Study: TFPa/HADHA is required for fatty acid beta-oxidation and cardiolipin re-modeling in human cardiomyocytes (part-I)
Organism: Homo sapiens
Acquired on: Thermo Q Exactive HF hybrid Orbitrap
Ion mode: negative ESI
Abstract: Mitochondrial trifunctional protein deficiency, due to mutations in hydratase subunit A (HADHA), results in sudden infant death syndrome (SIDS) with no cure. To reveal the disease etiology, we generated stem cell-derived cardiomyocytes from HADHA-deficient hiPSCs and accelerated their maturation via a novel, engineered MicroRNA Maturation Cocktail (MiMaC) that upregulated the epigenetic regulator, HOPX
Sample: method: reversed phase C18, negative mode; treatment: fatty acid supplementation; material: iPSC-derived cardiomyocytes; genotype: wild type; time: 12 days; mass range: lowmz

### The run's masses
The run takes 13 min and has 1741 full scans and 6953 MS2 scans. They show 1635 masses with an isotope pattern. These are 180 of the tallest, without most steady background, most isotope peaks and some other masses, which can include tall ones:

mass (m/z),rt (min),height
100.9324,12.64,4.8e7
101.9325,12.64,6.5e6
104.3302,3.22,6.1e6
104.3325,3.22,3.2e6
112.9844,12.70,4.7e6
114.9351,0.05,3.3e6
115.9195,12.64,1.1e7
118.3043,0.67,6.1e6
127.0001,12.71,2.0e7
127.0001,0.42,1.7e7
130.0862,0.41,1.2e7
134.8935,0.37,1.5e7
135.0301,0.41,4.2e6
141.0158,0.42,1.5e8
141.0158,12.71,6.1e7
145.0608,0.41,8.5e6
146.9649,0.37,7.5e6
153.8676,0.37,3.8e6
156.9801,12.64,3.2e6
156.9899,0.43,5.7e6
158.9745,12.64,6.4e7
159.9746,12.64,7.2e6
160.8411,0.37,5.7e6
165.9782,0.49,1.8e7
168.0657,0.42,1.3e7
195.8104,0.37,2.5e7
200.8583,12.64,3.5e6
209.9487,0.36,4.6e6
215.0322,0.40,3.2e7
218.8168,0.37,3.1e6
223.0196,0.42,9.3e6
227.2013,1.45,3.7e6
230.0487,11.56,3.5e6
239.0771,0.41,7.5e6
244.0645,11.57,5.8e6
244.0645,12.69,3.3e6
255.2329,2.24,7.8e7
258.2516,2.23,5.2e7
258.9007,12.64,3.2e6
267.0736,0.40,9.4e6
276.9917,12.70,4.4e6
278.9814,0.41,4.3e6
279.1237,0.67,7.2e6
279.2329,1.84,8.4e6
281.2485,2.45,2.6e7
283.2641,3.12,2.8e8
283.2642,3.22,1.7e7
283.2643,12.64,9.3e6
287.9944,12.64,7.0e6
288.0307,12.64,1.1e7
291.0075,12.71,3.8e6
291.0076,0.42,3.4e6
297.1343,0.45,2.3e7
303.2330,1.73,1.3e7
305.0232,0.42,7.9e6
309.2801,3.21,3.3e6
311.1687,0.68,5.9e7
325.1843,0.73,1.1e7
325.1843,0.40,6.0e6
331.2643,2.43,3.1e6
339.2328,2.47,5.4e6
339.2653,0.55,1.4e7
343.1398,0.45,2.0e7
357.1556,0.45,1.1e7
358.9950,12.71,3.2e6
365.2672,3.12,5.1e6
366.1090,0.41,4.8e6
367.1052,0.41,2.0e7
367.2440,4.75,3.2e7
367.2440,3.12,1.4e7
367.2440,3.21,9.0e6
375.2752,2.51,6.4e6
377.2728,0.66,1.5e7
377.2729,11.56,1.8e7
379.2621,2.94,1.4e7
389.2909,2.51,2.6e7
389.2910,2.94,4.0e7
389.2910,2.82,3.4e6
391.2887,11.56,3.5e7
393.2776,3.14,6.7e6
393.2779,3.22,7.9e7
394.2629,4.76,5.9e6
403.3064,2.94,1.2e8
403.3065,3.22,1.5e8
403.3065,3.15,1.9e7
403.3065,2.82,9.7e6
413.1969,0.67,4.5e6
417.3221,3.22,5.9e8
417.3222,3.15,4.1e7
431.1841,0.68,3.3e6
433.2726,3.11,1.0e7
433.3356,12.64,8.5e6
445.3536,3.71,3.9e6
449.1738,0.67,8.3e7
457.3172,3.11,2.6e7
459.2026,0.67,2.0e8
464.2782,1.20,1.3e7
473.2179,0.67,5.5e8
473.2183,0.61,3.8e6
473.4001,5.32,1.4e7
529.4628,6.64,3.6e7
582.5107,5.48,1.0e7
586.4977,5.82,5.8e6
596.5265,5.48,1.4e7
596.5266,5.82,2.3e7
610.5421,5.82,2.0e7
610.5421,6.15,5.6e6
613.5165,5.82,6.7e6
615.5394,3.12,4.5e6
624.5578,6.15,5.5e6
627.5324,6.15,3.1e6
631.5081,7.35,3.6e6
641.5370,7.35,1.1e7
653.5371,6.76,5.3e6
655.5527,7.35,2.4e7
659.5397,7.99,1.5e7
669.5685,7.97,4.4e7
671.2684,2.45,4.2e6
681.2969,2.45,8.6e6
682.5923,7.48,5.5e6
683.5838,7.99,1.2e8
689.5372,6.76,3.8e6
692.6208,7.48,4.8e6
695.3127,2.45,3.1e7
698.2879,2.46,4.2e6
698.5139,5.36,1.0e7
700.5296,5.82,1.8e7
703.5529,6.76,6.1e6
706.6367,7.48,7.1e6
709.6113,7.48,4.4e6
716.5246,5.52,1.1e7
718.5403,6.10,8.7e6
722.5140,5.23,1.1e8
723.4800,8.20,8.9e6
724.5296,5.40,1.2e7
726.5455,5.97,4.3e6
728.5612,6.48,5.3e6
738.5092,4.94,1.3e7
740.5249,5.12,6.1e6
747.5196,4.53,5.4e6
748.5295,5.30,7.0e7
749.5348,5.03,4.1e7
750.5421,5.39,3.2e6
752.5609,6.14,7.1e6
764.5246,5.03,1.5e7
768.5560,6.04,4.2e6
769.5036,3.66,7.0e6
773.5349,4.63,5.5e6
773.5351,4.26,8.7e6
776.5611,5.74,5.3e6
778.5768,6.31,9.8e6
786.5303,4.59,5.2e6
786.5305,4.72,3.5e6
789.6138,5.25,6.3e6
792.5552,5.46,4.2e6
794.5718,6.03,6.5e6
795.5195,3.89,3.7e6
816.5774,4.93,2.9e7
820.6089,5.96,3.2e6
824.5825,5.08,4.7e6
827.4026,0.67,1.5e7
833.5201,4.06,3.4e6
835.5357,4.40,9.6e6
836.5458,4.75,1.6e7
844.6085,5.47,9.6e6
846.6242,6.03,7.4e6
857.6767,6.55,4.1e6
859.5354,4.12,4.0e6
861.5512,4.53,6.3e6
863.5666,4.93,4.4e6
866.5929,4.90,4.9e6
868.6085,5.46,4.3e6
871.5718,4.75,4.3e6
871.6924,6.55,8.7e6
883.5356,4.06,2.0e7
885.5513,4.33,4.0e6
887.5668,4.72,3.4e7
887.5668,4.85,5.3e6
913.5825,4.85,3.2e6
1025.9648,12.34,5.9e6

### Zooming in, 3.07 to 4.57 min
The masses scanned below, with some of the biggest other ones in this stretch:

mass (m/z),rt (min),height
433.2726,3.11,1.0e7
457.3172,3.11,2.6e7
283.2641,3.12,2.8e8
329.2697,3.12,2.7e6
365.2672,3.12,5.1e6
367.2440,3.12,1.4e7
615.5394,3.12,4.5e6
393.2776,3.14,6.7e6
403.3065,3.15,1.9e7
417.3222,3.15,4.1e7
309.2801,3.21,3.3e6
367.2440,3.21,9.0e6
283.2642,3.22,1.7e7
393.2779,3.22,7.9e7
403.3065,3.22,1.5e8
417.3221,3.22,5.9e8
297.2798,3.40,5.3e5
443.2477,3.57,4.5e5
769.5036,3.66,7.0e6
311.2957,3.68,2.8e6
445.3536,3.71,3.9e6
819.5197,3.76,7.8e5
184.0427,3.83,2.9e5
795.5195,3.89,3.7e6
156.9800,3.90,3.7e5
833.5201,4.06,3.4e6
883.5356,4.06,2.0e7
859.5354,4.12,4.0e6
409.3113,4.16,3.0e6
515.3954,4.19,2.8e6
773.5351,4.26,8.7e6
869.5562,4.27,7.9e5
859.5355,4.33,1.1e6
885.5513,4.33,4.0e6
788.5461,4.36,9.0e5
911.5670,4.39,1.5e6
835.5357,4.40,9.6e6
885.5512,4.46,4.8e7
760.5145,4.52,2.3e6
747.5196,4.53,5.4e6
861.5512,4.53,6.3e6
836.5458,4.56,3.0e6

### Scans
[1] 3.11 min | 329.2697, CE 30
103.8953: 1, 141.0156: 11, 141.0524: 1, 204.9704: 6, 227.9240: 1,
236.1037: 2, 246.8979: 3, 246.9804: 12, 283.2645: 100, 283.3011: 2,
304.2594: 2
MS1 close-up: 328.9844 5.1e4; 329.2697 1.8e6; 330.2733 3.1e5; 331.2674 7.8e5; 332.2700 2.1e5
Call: Losses from the precursor: CH2O2 to 283.2645. Tentative formulas, best first: C19H37O4- 0.70. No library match.

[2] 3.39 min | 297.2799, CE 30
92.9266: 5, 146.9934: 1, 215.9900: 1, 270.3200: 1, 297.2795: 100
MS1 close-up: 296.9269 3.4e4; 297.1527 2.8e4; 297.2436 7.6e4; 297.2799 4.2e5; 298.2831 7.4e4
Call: Tentative composition C19H37O2-.

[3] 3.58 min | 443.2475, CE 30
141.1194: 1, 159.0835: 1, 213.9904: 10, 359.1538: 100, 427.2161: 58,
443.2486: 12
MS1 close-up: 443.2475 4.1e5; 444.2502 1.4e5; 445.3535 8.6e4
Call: Tentative formulas, best first: C23H39O6S- 0.50. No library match.

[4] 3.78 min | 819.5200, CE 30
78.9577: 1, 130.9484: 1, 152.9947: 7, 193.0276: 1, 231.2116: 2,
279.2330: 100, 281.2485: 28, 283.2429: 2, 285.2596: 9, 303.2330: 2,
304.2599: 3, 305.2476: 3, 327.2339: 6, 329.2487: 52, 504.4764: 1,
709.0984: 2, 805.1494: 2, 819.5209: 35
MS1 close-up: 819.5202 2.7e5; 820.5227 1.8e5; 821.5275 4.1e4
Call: Lipid: PG 18:2_22:5 (C46H77O10P, [M-H]-).
Peaks: 819.5209 = C46H76O10P- (precursor) | 329.2487 = C22H33O2- | 285.2596 = C21H33- | 281.2485 = C18H33O2- | 279.2330 = C18H31O2-

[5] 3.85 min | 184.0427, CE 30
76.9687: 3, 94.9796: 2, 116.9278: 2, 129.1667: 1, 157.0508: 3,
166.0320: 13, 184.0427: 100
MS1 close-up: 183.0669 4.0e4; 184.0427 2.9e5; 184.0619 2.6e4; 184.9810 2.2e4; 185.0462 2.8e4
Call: Losses from the precursor: H2O to 166.0320. Formula: undetermined. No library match.

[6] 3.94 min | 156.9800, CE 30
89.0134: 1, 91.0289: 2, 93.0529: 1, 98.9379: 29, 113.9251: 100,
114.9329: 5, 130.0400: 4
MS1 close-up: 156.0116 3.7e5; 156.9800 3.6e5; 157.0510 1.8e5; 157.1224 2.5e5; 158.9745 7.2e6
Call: Likely inorganic or metal-containing ion. The spectrum may be mixed.

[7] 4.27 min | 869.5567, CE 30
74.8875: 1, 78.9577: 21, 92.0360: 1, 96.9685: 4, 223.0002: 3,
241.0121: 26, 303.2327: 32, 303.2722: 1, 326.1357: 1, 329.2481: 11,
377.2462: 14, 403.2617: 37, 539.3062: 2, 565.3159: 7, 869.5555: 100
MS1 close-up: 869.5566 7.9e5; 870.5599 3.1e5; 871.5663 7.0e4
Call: Tentatively the lipid PI O-38:5 (C47H83O12P, [M-H]-).
Peaks: 869.5555 = C47H82O12P- (precursor) | 565.3159 = C27H50O10P- | 403.2617 = C21H40O5P- | 377.2462 = C19H38O5P- | 329.2481 = C22H33O2- | 303.2327 = C20H31O2- | 241.0121 = C6H10O8P-

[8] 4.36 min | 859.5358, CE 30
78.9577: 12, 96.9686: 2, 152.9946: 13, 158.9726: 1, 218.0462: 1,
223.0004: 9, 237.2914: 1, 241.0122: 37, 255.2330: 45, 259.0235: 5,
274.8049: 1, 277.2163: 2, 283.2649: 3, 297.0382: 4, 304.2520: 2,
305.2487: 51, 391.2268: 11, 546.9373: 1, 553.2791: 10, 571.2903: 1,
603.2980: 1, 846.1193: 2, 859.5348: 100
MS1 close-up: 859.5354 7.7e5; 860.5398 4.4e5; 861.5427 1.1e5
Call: phosphatidylinositol; PI 16:0_20:3; C45H81O13P; [M-H]-.
Peaks: 859.5348 = C45H80O13P- (precursor) | 553.2791 = C25H46O11P- | 391.2268 = C26H31O3- | 305.2487 = C20H33O2- | 297.0382 = C9H14O9P- | 283.2649 = C18H35O2- | 255.2330 = C16H31O2- | 241.0122 = C6H10O8P- | 223.0004 = C6H8O7P- | 96.9686 = H2O4P-

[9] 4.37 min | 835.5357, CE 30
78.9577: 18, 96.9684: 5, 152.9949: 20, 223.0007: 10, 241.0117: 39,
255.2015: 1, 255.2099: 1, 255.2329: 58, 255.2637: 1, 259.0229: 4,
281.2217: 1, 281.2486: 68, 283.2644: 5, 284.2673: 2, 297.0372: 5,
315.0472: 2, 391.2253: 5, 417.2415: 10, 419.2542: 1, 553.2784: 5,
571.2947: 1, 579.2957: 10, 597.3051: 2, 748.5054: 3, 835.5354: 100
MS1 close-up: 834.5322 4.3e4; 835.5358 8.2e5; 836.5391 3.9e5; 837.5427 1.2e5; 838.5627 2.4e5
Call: The fragments point to phosphatidylinositol: PI 16:0_18:1, C43H81O13P, [M-H]-.
Peaks: 835.5354 = C43H80O13P- (precursor) | 553.2784 = C25H46O11P- | 417.2415 = C21H38O6P- | 391.2253 = C19H36O6P- | 297.0372 = C9H14O9P- | 283.2644 = C18H35O2- | 281.2486 = C18H33O2- | 259.0229 = C6H12O9P- | 255.2329 = C16H31O2- | 241.0117 = C6H10O8P- | 223.0007 = C6H8O7P- | 152.9949 = C3H6O5P-

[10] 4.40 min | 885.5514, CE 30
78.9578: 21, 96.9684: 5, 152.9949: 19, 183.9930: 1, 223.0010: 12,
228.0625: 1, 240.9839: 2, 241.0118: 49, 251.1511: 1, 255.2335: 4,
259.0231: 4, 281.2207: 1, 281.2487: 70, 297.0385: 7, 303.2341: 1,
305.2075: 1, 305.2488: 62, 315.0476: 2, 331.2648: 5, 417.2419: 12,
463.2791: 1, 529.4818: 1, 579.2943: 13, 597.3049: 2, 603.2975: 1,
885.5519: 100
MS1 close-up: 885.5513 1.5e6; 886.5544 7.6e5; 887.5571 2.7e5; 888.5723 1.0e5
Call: The fragments point to phosphatidylinositol: PI 18:1_20:3, C47H83O13P, [M-H]-.
Peaks: 885.5519 = C47H82O13P- (precursor) | 579.2943 = C27H48O11P- | 417.2419 = C21H38O6P- | 331.2648 = C22H35O2- | 305.2488 = C20H33O2- | 297.0385 = C9H14O9P- | 281.2487 = C18H33O2- | 259.0231 = C6H12O9P- | 255.2335 = C16H31O2- | 241.0118 = C6H10O8P- | 223.0010 = C6H8O7P- | 152.9949 = C3H6O5P-

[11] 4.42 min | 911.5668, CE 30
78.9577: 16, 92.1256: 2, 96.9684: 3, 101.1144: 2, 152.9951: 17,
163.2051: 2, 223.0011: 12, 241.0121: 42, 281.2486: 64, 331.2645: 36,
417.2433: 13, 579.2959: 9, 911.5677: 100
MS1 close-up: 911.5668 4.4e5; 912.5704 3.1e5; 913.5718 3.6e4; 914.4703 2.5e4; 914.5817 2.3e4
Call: PI 18:1_22:4, C49H85O13P, [M-H]-; phosphatidylinositol by its class-specific fragments.
Peaks: 911.5677 = C49H84O13P- (precursor) | 417.2433 = C28H33O3- | 331.2645 = C22H35O2- | 281.2486 = C18H33O2- | 241.0121 = C6H10O8P- | 223.0011 = C6H8O7P- | 152.9951 = C3H6O5P-

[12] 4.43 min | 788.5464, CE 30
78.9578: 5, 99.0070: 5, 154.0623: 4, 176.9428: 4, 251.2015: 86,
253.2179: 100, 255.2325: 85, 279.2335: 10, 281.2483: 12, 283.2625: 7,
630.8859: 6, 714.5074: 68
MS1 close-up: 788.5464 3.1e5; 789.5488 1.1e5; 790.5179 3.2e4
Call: [M+CH3COO]- of PC 32:2, C40H76NO8P (rule-based lipid annotation).
Peaks: 714.5074 = C39H73NO8P- (loss of C3H6O2) | 281.2483 = C18H33O2- | 279.2335 = C18H31O2- | 255.2325 = C16H31O2- | 253.2179 = C16H29O2- | 251.2015 = C16H27O2-

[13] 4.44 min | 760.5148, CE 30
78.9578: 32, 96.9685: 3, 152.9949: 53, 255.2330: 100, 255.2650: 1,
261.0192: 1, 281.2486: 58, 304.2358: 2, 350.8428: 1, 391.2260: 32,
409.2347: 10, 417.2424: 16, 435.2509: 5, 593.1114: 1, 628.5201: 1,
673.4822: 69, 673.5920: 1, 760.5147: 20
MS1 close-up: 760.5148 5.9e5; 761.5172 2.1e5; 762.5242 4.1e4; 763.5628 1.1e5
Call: Level 3: PS 16:0_18:1 | C40H76NO10P | [M-H]-.
Peaks: 760.5147 = C40H75NO10P- (precursor) | 673.4822 = C37H70O8P- (loss of C3H5NO2) | 435.2509 = C21H40O7P- | 417.2424 = C28H33O3- | 391.2260 = C19H36O6P- | 281.2486 = C18H33O2- | 255.2330 = C16H31O2- | 152.9949 = C3H6O5P-

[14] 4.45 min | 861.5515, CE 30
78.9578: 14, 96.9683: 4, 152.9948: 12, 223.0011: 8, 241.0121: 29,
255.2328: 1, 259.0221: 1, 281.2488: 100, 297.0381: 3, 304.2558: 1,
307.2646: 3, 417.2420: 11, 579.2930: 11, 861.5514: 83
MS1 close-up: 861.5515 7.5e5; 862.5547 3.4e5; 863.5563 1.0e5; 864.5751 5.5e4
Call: Fragments are those of a phosphatidylinositol. Mass fits PI 18:1_18:1, C45H83O13P, as [M-H]-.
Peaks: 861.5514 = C45H82O13P- (precursor) | 579.2930 = C27H48O11P- | 417.2420 = C21H38O6P- | 281.2488 = C18H33O2- | 241.0121 = C6H10O8P- | 223.0011 = C6H8O7P- | 152.9948 = C3H6O5P-

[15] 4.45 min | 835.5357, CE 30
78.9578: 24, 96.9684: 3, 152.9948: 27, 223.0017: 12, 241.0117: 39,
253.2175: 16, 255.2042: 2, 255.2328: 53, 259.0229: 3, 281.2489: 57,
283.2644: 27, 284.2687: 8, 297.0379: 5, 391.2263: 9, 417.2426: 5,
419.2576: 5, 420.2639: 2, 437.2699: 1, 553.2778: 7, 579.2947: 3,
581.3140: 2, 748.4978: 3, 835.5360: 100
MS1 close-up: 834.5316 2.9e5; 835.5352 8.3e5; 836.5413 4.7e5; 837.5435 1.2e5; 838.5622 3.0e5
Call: PI 16:0_18:1, C43H81O13P, [M-H]-; phosphatidylinositol by its class-specific fragments.
Peaks: 835.5360 = C43H80O13P- (precursor) | 579.2947 = C27H48O11P- | 553.2778 = C25H46O11P- | 419.2576 = C21H40O6P- | 417.2426 = C28H33O3- | 391.2263 = C19H36O6P- | 297.0379 = C9H14O9P- | 283.2644 = C18H35O2- | 281.2489 = C18H33O2- | 259.0229 = C6H12O9P- | 255.2328 = C16H31O2- | 253.2175 = C16H29O2- | 241.0117 = C6H10O8P- | 223.0017 = C6H8O7P- | 152.9948 = C3H6O5P-

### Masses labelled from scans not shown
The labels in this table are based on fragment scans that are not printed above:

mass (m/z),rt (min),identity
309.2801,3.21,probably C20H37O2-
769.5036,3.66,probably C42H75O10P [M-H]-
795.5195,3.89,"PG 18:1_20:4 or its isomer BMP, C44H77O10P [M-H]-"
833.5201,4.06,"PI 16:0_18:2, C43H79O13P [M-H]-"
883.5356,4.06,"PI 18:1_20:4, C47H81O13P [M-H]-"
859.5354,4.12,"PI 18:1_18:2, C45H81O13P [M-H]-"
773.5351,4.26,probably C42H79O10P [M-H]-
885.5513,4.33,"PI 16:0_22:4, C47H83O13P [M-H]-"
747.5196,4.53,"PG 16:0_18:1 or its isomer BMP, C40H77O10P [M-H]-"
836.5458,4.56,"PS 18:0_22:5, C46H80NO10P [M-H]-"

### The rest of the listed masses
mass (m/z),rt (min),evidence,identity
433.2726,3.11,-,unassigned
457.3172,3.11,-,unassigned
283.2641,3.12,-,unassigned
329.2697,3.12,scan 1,unassigned
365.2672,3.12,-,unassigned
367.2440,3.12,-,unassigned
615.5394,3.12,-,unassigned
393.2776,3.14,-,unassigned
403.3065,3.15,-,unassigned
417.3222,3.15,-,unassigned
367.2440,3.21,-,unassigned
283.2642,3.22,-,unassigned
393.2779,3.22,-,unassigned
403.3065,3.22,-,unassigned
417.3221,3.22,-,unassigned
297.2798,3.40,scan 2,tentatively C19H37O2-
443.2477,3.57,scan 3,unassigned
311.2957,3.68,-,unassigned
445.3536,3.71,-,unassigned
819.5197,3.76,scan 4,"PG 18:2_22:5 or its isomer BMP, C46H77O10P [M-H]-"
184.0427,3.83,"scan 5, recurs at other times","unassigned (perhaps background, or a peak's tail)"
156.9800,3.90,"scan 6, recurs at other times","probably an inorganic or metal-containing ion (perhaps background, or a peak's tail)"
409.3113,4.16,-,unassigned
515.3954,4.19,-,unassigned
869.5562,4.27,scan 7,"tentatively PI O-38:5, C47H83O12P [M-H]-"
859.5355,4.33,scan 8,"PI 16:0_20:3, C45H81O13P [M-H]-"
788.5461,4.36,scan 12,"PC 32:2, C40H76NO8P [M+CH3COO]-"
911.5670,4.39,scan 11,"PI 18:1_22:4, C49H85O13P [M-H]-"
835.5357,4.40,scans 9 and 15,"PI 16:0_18:1, C43H81O13P [M-H]-"
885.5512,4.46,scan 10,"PI 18:1_20:3, C47H83O13P [M-H]-"
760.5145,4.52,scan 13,"PS 16:0_18:1, C40H76NO10P [M-H]-"
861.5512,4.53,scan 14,"PI 18:1_18:1, C45H83O13P [M-H]-"